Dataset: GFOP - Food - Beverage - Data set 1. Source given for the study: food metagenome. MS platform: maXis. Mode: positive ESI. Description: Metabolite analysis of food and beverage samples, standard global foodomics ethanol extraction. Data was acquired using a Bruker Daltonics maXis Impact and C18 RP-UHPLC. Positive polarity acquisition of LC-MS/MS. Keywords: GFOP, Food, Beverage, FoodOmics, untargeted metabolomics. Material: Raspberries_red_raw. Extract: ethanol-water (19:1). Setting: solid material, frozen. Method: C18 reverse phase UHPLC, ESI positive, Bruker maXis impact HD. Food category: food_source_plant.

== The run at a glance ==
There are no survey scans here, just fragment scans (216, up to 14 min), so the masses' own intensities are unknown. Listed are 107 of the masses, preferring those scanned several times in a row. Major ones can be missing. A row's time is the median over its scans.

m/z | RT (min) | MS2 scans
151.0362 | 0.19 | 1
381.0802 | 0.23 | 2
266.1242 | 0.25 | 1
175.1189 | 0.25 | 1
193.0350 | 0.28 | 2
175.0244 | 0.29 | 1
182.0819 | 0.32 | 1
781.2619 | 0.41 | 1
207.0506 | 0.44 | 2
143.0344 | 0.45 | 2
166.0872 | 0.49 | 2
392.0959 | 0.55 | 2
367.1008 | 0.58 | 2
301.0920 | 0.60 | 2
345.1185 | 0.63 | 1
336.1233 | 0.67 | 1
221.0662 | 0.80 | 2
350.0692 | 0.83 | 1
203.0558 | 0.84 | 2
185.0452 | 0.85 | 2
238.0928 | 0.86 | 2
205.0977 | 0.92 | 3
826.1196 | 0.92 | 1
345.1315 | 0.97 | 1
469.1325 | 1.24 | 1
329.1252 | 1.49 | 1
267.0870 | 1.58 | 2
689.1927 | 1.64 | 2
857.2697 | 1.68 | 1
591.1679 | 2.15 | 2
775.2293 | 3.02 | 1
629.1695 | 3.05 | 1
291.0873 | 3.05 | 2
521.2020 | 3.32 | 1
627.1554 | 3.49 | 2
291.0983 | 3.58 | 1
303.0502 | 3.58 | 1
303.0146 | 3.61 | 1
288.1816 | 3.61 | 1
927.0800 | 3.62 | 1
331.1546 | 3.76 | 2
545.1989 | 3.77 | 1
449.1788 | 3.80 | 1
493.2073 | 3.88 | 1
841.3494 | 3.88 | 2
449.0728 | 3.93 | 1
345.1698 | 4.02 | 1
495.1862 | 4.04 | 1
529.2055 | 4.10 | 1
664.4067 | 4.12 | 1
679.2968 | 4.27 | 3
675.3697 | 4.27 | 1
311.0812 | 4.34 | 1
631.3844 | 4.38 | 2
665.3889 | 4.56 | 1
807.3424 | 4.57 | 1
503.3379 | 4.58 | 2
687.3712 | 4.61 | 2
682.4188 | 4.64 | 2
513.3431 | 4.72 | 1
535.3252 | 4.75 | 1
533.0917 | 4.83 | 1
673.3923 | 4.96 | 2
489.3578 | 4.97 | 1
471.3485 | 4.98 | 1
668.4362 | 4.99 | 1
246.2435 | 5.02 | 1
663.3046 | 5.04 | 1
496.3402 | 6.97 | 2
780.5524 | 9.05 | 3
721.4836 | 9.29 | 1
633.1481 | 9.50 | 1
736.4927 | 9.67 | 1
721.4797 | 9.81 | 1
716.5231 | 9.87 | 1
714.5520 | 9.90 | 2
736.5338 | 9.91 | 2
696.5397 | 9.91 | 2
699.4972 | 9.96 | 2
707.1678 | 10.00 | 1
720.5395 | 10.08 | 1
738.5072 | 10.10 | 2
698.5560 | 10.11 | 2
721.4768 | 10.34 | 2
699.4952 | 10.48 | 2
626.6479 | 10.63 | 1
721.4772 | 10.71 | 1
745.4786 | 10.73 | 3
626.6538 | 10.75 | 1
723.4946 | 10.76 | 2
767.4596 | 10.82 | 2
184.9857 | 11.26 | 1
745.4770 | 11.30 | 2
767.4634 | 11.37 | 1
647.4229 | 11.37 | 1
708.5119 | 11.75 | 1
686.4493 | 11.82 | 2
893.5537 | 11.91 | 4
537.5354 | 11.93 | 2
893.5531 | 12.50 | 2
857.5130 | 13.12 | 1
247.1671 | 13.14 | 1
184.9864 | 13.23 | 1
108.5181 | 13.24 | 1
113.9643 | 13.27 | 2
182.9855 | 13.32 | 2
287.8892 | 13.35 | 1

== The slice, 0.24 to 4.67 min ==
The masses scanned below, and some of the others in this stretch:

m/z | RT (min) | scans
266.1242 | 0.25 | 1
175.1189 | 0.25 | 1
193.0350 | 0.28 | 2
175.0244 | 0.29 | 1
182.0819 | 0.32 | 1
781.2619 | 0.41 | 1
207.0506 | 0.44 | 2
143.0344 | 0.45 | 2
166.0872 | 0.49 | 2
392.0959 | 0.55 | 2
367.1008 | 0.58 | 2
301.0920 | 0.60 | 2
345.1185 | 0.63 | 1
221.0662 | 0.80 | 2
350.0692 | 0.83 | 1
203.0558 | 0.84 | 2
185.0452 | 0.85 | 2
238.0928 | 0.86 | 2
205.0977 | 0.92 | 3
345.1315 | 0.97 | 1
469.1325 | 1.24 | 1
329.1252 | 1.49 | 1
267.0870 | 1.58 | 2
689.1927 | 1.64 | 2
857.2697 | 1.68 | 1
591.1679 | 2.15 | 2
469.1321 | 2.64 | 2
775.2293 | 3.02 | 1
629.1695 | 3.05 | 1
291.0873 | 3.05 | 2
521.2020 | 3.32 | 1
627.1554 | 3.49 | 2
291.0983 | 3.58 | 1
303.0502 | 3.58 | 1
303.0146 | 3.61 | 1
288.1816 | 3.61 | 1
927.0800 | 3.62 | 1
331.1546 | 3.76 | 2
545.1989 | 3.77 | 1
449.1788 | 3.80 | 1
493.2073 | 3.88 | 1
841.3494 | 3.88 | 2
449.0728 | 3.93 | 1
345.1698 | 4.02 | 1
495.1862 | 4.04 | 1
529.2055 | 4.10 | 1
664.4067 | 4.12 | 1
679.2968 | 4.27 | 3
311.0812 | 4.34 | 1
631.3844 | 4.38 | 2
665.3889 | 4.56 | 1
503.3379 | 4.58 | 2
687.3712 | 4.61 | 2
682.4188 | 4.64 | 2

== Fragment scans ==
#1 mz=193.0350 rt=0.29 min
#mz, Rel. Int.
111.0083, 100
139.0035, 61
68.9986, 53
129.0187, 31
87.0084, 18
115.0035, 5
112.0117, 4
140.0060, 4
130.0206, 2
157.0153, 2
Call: Citric acid, C6H8O7, [M+H]+, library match (level 2). SMILES C(=O)(O)C(O)(CC(=O)O)CC(=O)O. Class: Organic acids and derivatives / Carboxylic acids and derivatives.
Peaks:
  129.0187 C5H5O4+ (loss of CH2O2 + H2O)
  115.0035 C4H3O4+ (loss of C2H6O3)
  111.0083 C5H3O3+
  87.0084 C3H3O3+ (loss of C3H6O4)

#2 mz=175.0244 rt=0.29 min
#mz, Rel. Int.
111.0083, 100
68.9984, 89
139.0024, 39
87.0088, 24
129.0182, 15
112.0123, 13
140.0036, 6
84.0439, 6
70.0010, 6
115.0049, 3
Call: Appears at about the same time as scan 1, and the two masses fit one molecule, C6H8O7, as [M+H]+ there and [M+H-H2O]+ here. So this ion is probably C6H7O6+.
Peaks:
  129.0182 C5H5O4+ (loss of CH2O2)
  111.0083 C5H3O3+ (loss of CH2O2 + H2O)
  87.0088 C3H3O3+ (loss of C3H4O3)
  68.9984 C3HO2+ (loss of C3H6O4)

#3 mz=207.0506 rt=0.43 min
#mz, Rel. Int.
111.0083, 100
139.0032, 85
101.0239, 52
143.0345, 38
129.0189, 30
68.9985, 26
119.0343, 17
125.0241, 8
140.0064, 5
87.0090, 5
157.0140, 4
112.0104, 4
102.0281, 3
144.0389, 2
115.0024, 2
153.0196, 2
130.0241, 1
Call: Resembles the [M+H]+ spectrum of Citric acid (O=C(O)CC(O)(CC(=O)O)C(=O)O, m/z 193.0343); the precursor differs by +CH2. Likely C7H10O7, observed as [M+H]+. Treat the relationship as a lead only.
Peaks:
  157.0140 C6H5O5+
  153.0196 C7H5O4+ (loss of 3 H2O)
  143.0345 C6H7O4+ (loss of CH2O2 + H2O)
  129.0189 C5H5O4+ (loss of C2H6O3)
  125.0241 C6H5O3+
  115.0024 C4H3O4+ (loss of C3H8O3)
  111.0083 C5H3O3+
  101.0239 C4H5O3+ (loss of C3H6O4)
  87.0090 C3H3O3+ (loss of C4H8O4)
  68.9985 C3HO2+ (loss of C4H10O5)

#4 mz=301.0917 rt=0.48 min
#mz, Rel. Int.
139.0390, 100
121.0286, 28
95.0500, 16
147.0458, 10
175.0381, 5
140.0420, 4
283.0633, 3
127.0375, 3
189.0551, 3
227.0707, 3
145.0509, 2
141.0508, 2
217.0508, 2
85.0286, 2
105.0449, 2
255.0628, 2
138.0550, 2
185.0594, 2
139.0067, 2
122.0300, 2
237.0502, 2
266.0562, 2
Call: Likely formula C13H16O8 ([M+H]+, ion C13H17O8+). (p = 0.95).
Structure candidates for C13H16O8 [M+H]+, most likely first:
  Benzoic acid + 1O, O-Hex, O=C(O)c1ccc(OC2OC(CO)C(O)C(O)C2O)cc1 0.10
  1-(4-Hydroxybenzoyl)glucose, O=C(OC1OC(CO)C(O)C(O)C1O)c1ccc(O)cc1 0.09
  other 0.81
Peaks:
  147.0458 C9H7O2+ (loss of C4H10O6)
  139.0390 C7H7O3+ (loss of C6H10O5)
  121.0286 C7H5O2+ (loss of C6H12O6)
  95.0500 C6H7O+

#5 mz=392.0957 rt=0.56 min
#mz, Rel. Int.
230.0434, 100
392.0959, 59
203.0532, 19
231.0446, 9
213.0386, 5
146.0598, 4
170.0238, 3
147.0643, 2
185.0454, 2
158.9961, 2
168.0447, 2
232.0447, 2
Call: Likely formula C16H19NO9 ([M+Na]+, ion C16H19NNaO9+). (p = 0.98).
Structure candidates for C16H19NO9 [M+Na]+, most likely first:
  O=C(O)CC1(OC2OC(CO)C(O)C(O)C2O)C(=O)Nc2ccccc21 0.16
  other 0.84
Peaks:
  392.0959 C16H19NNaO9+ (precursor)
  230.0434 C10H9NNaO4+ (loss of C6H10O5)
  203.0532 C6H12NaO6+ (loss of C10H7NO3)
  146.0598 C9H8NO+

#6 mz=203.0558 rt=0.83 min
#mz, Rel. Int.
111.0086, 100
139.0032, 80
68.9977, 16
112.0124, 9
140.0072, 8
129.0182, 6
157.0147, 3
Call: Likely formula C8H10O6 ([M+H]+, ion C8H11O6+). (p = 0.90). Likely class: Carboxylic acids and derivatives.
Peaks:
  129.0182 C5H5O4+ (loss of C3H6O2)
  111.0086 C5H3O3+ (loss of C3H8O3)
  68.9977 C3HO2+ (loss of C5H10O4)

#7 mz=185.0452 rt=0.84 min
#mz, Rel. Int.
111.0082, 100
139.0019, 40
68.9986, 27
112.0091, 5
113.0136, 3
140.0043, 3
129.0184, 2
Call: Elutes with scan 6, and the two masses fit one molecule, C8H10O6, as [M+H]+ there and [M+H-H2O]+ here. So this ion is probably C8H9O5+.
Peaks:
  111.0082 C5H3O3+ (loss of C3H6O2)

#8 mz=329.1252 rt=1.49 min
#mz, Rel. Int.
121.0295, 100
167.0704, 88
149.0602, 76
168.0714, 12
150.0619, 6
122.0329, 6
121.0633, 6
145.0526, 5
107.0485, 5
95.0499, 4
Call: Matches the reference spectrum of 1-(4-hydroxyphenyl)-3-[(2R,3R,4S,5S,6R)-3,4,5-trihydroxy-6-(hydroxymethyl)oxan-2-yl]oxypropan-1-one. Formula C15H20O8, ion [M+H]+, structure O=C(CCOC1OC(CO)C(O)C(O)C1O)c1ccc(O)cc1. No standard was run, so an isomer is possible.
Peaks:
  167.0704 C9H11O3+ (loss of C6H10O5)
  149.0602 C9H9O2+ (loss of C6H12O6)
  121.0295 C7H5O2+

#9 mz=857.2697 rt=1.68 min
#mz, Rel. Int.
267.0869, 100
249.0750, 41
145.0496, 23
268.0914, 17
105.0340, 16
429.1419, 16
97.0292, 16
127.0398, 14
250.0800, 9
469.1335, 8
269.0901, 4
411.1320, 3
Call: Best ion formula, uncertain: C38H49O22+. (p = 0.77).
Peaks:
  429.1419 C19H25O11+
  267.0869 C13H15O6+
  249.0750 C13H13O5+
  145.0496 C6H9O4+
  127.0398 C6H7O3+
  105.0340 C7H5O+
  97.0292 C5H5O2+

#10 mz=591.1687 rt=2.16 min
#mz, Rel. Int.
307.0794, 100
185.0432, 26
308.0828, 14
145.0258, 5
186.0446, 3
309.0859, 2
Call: Ion formula C26H32NaO14+; adduct and structure open. (p = 0.96).
Peaks:
  307.0794 C13H16NaO7+
  185.0432 C6H10NaO5+
  145.0258 C7H6NaO2+

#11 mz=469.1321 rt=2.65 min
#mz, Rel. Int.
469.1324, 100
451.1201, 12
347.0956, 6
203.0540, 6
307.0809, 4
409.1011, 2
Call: Ion formula C19H26NaO12+; adduct and structure open. (p = 0.97).
Peaks:
  469.1324 C19H26NaO12+ (precursor)
  451.1201 C19H24NaO11+ (loss of H2O)
  347.0956 C12H20NaO10+ (loss of C7H6O2)
  307.0809 C13H16NaO7+ (loss of C6H10O5)
  203.0540 C6H12NaO6+

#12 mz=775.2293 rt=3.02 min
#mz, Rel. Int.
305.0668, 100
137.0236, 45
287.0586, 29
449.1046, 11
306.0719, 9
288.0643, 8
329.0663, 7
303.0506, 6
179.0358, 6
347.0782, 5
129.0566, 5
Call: Likely formula C33H42O21 ([M+H]+, ion C33H43O21+). (p = 0.98). Likely class: Flavonoids.
Peaks:
  347.0782 C17H15O8+
  329.0663 C17H13O7+
  305.0668 C15H13O7+
  303.0506 C15H11O7+
  179.0358 C9H7O4+
  137.0236 C7H5O3+

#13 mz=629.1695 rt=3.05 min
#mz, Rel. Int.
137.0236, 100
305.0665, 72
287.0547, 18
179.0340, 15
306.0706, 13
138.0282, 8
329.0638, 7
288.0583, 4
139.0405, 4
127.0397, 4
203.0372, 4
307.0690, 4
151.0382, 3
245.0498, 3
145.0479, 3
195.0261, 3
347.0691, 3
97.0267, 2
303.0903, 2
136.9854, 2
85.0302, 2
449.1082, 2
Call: Ion formula C27H33O17+; adduct and structure open. (p = 1.00). Likely class: Flavonoids.
Peaks:
  305.0665 C15H13O7+
  287.0547 C15H11O6+
  179.0340 C9H7O4+
  137.0236 C7H5O3+

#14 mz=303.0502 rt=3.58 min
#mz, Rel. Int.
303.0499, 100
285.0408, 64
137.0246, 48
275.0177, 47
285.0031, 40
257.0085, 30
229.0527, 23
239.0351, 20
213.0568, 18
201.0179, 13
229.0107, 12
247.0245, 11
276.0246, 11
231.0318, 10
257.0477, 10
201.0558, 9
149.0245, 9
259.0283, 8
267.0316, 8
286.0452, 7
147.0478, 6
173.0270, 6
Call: Ion formula C15H11O7+; adduct and structure open. (p = 0.99).
Peaks:
  303.0499 C15H11O7+ (precursor)
  285.0408 C15H9O6+ (loss of H2O)
  275.0177 C13H7O7+ (loss of C2H4)
  247.0245 C12H7O6+ (loss of C3H4O)
  213.0568 C13H9O3+ (loss of C2H2O4)
  201.0558 C12H9O3+ (loss of C3H2O4)
  149.0245 C8H5O3+ (loss of C7H6O4)
  137.0246 C7H5O3+ (loss of C8H6O4)

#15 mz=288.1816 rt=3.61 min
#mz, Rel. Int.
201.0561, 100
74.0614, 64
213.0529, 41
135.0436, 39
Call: Best ion formula, uncertain: C14H26NO5+. This ion alone may not settle the call.

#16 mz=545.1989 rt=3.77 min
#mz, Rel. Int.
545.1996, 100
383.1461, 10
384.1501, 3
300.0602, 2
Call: Best ion formula, uncertain: C26H34NaO11+. A better scan would help confirm this. (p = 0.83).
Peaks:
  545.1996 C26H34NaO11+ (precursor)
  383.1461 C20H24NaO6+ (loss of C6H10O5)
  300.0602 C14H13NaO6+•

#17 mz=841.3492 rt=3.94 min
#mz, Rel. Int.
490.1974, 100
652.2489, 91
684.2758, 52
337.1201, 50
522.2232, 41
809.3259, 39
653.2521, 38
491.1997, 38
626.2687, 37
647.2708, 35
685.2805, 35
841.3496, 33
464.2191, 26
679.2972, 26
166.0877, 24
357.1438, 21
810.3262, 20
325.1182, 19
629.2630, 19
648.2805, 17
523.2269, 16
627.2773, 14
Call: [M+H]+ of C41H52N4O15; a weak lead is COC(=O)C1C(=O)c2c([nH]c(Cc3[nH]c(C=O)c(C)c3CCOC3OC(CO)C(O)C(O)C3O)c2C)C1c1[nH]c(CC2NC(=O)C(C(O)CO)=C2C)c(C)c1CCC(=O)O or something close to it. (p = 0.69). Likely class: Tetrapyrroles and derivatives.
Peaks:
  841.3496 C41H53N4O15+ (precursor)
  809.3259 C40H49N4O14+ (loss of CH4O)
  464.2191 C26H30N3O5+
  325.1182 C18H17N2O4+
  166.0877 C9H12NO2+

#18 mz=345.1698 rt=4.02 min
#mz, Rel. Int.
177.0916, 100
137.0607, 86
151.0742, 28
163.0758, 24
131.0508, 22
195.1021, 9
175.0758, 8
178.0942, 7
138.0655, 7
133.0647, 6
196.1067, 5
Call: Likely formula C20H24O5 ([M+H]+, ion C20H25O5+). (p = 0.93).
Peaks:
  195.1021 C11H15O3+ (loss of C9H10O2)
  177.0916 C11H13O2+ (loss of C9H12O3)
  175.0758 C11H11O2+ (loss of C9H14O3)
  163.0758 C10H11O2+ (loss of C10H14O3)
  137.0607 C8H9O2+
  133.0647 C9H9O+
  131.0508 C9H7O+

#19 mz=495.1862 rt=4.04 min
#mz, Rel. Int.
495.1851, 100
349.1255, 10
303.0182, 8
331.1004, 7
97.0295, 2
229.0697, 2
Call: Best ion formula, uncertain: C22H32NaO11+. (p = 0.82).
Structure candidates for C22H32O11 [M+Na]+, most likely first:
  Eugenol rutinoside, C=CCc1ccc(OC2OC(COC3OC(C)C(O)C(O)C3O)C(O)C(O)C2O)c(OC)c1 0.33
  CC=Cc1ccc(OC2OC(COC3OC(C)C(O)C(O)C3O)C(O)C(O)C2O)c(OC)c1 0.09
  C=CCc1ccc(OC2OC(CO)C(O)C(O)C2OC2OC(C)C(O)C(O)C2O)c(OC)c1 0.06
  other 0.52
Peaks:
  495.1851 C22H32NaO11+ (precursor)
  349.1255 C16H22NaO7+ (loss of C6H10O4)
  331.1004 C12H20NaO9+ (loss of C10H12O2)
  229.0697 C8H14NaO6+
  97.0295 C5H5O2+

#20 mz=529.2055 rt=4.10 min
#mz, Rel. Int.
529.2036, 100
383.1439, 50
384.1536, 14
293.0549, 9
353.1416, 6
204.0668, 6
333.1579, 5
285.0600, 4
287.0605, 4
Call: Ranked ion formulas (unconfirmed): C23H33N2O12+, score 0.10.

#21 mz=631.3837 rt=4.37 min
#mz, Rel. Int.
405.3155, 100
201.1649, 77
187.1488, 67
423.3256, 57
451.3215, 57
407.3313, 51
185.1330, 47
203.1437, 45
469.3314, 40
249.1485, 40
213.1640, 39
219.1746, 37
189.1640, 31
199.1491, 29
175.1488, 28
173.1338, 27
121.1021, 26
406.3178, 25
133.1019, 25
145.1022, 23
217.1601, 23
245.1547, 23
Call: Ion formula C36H55O9+; adduct and structure open. (p = 0.97).
Peaks:
  469.3314 C30H45O4+ (loss of C6H10O5)
  451.3215 C30H43O3+ (loss of C6H12O6)
  423.3256 C29H43O2+
  407.3313 C29H43O+
  405.3155 C29H41O+
  249.1485 C15H21O3+
  245.1547 C16H21O2+
  219.1746 C15H23O+
  217.1601 C15H21O+
  213.1640 C16H21+
  203.1437 C14H19O+
  201.1649 C15H21+
  199.1491 C15H19+
  189.1640 C14H21+
  187.1488 C14H19+
  185.1330 C14H17+
  175.1488 C13H19+
  173.1338 C13H17+
  145.1022 C11H13+
  133.1019 C10H13+
  121.1021 C9H13+

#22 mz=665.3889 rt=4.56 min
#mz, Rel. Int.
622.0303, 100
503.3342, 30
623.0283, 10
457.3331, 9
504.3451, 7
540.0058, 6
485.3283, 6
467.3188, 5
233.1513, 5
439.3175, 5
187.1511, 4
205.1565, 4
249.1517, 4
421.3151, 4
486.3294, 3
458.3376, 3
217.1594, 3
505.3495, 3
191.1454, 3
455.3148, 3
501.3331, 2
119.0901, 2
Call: Best ion formula, uncertain: C36H57O11+. This ion alone may not settle the call. Much of the strong signal is not assigned to this ion.

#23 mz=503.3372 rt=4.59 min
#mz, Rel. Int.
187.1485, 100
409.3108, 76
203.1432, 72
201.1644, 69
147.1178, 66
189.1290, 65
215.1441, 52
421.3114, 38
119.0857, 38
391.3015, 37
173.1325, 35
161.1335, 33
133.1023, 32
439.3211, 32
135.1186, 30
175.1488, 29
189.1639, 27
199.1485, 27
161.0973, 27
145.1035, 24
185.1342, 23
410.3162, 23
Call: Likely formula C30H46O6 ([M+H]+, ion C30H47O6+). (p = 0.92).
Peaks:
  439.3211 C29H43O3+ (loss of CH2O2 + H2O)
  421.3114 C29H41O2+
  409.3108 C28H41O2+ (loss of C2H6O4)
  391.3015 C28H39O+
  215.1441 C15H19O+
  203.1432 C14H19O+
  201.1644 C15H21+
  199.1485 C15H19+
  189.1639 C14H21+
  189.1290 C13H17O+
  187.1485 C14H19+
  185.1342 C14H17+
  175.1488 C13H19+
  173.1325 C13H17+
  161.1335 C12H17+
  161.0973 C11H13O+
  147.1178 C11H15+
  133.1023 C10H13+
  119.0857 C9H11+

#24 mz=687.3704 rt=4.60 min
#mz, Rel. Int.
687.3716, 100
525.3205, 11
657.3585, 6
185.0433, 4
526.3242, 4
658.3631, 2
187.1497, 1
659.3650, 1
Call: Likely formula C36H56O11 ([M+Na]+, ion C36H56NaO11+). (p = 0.97).
Peaks:
  687.3716 C36H56NaO11+ (precursor)
  657.3585 C35H54NaO10+ (loss of CH2O)
  525.3205 C30H46NaO6+ (loss of C6H10O5)
  187.1497 C14H19+
  185.0433 C6H10NaO5+

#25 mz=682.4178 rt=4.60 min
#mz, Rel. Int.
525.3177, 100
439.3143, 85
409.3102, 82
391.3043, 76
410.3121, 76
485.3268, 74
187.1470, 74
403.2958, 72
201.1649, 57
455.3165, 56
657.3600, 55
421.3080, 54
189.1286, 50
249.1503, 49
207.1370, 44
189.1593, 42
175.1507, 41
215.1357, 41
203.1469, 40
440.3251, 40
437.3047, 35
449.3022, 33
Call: Comes out with scan 24, and together they fit one molecule, C36H56O11, as [M+Na]+ there and [M+NH4]+ here. The ion is then C36H60NO11+.
Peaks:
  485.3268 C30H45O5+ (loss of C6H15NO6)
  455.3165 C29H43O4+
  440.3251 C21H46NO8+
  410.3121 C20H44NO7+
  409.3102 C28H41O2+
  391.3043 C21H43O6+
  249.1503 C15H21O3+
  201.1649 C15H21+
  189.1286 C13H17O+

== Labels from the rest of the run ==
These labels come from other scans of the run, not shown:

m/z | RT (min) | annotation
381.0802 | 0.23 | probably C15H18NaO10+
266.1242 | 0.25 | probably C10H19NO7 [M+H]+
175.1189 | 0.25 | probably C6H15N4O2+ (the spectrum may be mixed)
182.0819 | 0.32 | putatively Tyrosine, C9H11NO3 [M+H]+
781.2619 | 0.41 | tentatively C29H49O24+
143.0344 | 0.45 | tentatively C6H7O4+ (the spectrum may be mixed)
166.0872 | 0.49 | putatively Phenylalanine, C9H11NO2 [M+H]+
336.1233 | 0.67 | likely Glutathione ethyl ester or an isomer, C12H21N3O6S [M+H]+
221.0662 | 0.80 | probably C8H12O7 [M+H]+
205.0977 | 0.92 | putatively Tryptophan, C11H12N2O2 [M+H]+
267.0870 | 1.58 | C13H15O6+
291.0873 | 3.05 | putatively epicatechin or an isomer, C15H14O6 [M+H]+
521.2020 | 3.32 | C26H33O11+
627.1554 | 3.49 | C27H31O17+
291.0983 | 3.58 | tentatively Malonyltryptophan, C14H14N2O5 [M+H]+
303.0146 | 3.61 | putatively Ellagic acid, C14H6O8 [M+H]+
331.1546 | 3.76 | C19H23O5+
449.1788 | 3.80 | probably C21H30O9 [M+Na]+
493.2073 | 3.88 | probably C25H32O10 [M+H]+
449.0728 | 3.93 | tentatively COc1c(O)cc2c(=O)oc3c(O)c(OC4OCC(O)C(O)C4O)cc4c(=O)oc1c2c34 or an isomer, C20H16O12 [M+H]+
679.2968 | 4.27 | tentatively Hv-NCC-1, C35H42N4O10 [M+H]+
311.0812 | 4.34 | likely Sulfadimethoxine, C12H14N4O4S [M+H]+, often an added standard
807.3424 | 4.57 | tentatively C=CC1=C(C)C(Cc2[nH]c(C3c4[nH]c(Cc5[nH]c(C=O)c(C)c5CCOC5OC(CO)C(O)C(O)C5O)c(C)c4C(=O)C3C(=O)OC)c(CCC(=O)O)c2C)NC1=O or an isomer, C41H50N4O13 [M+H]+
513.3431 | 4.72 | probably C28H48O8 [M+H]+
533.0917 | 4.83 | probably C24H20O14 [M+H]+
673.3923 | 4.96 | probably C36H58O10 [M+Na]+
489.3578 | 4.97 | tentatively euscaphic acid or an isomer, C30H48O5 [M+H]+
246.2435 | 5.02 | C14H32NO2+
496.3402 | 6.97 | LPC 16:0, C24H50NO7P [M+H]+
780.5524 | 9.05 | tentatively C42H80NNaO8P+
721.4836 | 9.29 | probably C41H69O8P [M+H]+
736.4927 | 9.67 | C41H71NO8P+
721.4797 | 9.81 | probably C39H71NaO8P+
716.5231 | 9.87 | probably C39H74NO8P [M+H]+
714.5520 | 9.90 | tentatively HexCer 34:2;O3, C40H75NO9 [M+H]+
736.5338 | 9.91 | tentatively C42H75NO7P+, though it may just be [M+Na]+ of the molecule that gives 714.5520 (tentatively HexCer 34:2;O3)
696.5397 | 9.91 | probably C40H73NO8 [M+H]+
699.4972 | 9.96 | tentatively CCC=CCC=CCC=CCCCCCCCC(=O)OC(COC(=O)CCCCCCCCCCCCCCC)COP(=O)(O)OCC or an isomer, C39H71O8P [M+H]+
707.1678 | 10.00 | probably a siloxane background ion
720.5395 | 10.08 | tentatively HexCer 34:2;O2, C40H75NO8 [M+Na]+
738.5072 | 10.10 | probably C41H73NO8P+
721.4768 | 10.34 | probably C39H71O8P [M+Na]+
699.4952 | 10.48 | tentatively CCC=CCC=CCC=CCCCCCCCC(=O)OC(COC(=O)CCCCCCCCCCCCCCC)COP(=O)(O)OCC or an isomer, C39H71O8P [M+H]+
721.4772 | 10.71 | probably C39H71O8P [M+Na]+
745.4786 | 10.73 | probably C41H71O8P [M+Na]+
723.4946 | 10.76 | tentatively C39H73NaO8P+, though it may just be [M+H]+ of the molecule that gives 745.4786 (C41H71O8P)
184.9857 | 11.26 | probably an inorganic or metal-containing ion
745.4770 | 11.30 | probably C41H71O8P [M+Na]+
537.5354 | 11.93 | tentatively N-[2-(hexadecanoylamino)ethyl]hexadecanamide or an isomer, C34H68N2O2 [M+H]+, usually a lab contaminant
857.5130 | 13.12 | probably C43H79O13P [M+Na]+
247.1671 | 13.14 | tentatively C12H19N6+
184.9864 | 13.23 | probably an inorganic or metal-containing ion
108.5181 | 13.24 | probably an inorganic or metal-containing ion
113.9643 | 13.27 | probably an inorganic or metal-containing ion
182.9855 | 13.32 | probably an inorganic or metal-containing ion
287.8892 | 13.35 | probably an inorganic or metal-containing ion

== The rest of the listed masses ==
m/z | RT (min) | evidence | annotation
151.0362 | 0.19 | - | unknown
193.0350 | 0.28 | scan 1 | putatively Citric acid, C6H8O7 [M+H]+
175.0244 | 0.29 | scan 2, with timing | probably [M+H-H2O]+ of the molecule that gives 193.0350 (putatively Citric acid)
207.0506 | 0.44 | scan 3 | probably C7H10O7 [M+H]+
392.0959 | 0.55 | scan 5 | probably C16H19NO9 [M+Na]+
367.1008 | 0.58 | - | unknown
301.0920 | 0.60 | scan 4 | probably C13H16O8 [M+H]+
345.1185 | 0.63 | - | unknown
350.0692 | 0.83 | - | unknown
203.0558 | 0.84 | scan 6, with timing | probably [M+H-H2O]+ of the molecule that gives 221.0662 (C8H12O7)
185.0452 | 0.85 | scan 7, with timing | probably [M+H-2H2O]+ of the molecule that gives 221.0662 (C8H12O7)
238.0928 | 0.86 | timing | probably [M+NH4]+ of the molecule that gives 221.0662 (C8H12O7)
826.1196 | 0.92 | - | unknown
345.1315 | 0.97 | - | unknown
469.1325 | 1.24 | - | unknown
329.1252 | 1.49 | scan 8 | putatively 1-(4-hydroxyphenyl)-3-[(2R,3R,4S,5S,6R)-3,4,5-trihydroxy-6-(hydroxymethyl)oxan-2-yl]oxypropan-1-one or an isomer, C15H20O8 [M+H]+
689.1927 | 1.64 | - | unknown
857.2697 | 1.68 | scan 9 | tentatively C38H49O22+
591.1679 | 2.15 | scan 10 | C26H32NaO14+
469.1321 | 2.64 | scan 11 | C19H26NaO12+
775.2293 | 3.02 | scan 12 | probably C33H42O21 [M+H]+
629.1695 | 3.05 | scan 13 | C27H33O17+
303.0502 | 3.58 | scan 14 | C15H11O7+
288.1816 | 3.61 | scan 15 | tentatively C14H26NO5+
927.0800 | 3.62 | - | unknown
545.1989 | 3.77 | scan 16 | tentatively C26H34NaO11+
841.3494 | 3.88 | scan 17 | tentatively COC(=O)C1C(=O)c2c([nH]c(Cc3[nH]c(C=O)c(C)c3CCOC3OC(CO)C(O)C(O)C3O)c2C)C1c1[nH]c(CC2NC(=O)C(C(O)CO)=C2C)c(C)c1CCC(=O)O or an isomer, C41H52N4O15 [M+H]+
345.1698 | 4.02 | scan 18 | probably C20H24O5 [M+H]+
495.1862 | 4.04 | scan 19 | tentatively C22H32NaO11+
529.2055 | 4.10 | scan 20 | unknown
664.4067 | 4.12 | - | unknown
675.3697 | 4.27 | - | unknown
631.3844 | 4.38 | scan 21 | C36H55O9+
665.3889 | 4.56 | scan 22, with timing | probably [M+H]+ of the molecule that gives 687.3712 (C36H56O11)
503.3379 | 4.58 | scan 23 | probably C30H46O6 [M+H]+
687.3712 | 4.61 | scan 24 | probably C36H56O11 [M+Na]+
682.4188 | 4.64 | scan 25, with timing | probably [M+NH4]+ of the molecule that gives 687.3712 (C36H56O11)
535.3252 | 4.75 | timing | probably [M+Na]+ of the molecule that gives 513.3431 (C28H48O8)
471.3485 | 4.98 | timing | probably [M+H-H2O]+ of the molecule that gives 489.3578 (tentatively euscaphic acid or an isomer)
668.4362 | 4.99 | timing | probably [M+NH4]+ of the molecule that gives 673.3923 (C36H58O10)
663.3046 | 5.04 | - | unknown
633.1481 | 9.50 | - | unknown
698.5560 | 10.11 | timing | probably [M+H]+ of the molecule that gives 720.5395 (tentatively HexCer 34:2;O2)
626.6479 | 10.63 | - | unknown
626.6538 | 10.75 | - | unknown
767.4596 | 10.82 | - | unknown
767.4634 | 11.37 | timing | probably [M+2Na-H]+ of the molecule that gives 745.4770 (C41H71O8P)
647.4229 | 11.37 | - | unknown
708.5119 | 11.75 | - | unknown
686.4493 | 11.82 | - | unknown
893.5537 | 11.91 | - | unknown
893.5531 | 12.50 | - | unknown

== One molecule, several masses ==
- At 0.28 min, 2 masses probably come from one molecule, putatively Citric acid (C6H8O7): 193.0350 [M+H]+ and 175.0244 [M+H-H2O]+.
- At 0.80 min, 4 masses probably come from one molecule, C8H12O7: 221.0662 [M+H]+, 238.0928 [M+NH4]+, 203.0558 [M+H-H2O]+ and 185.0452 [M+H-2H2O]+.
- At 4.61 min, 3 masses probably come from one molecule, C36H56O11: 687.3712 [M+Na]+, 665.3889 [M+H]+ and 682.4188 [M+NH4]+.
- At 4.72 min, 2 masses probably come from one molecule, C28H48O8: 513.3431 [M+H]+ and 535.3252 [M+Na]+.
- At 4.96 min, 2 masses probably come from one molecule, C36H58O10: 673.3923 [M+Na]+ and 668.4362 [M+NH4]+.
- At 4.97 min, 2 masses probably come from one molecule, tentatively euscaphic acid or an isomer (C30H48O5): 489.3578 [M+H]+ and 471.3485 [M+H-H2O]+.
- At 10.08 min, 2 masses probably come from one molecule, tentatively HexCer 34:2;O2 (C40H75NO8): 720.5395 [M+Na]+ and 698.5560 [M+H]+.
- At 11.30 min, 2 masses probably come from one molecule, C41H71O8P: 745.4770 [M+Na]+ and 767.4634 [M+2Na-H]+.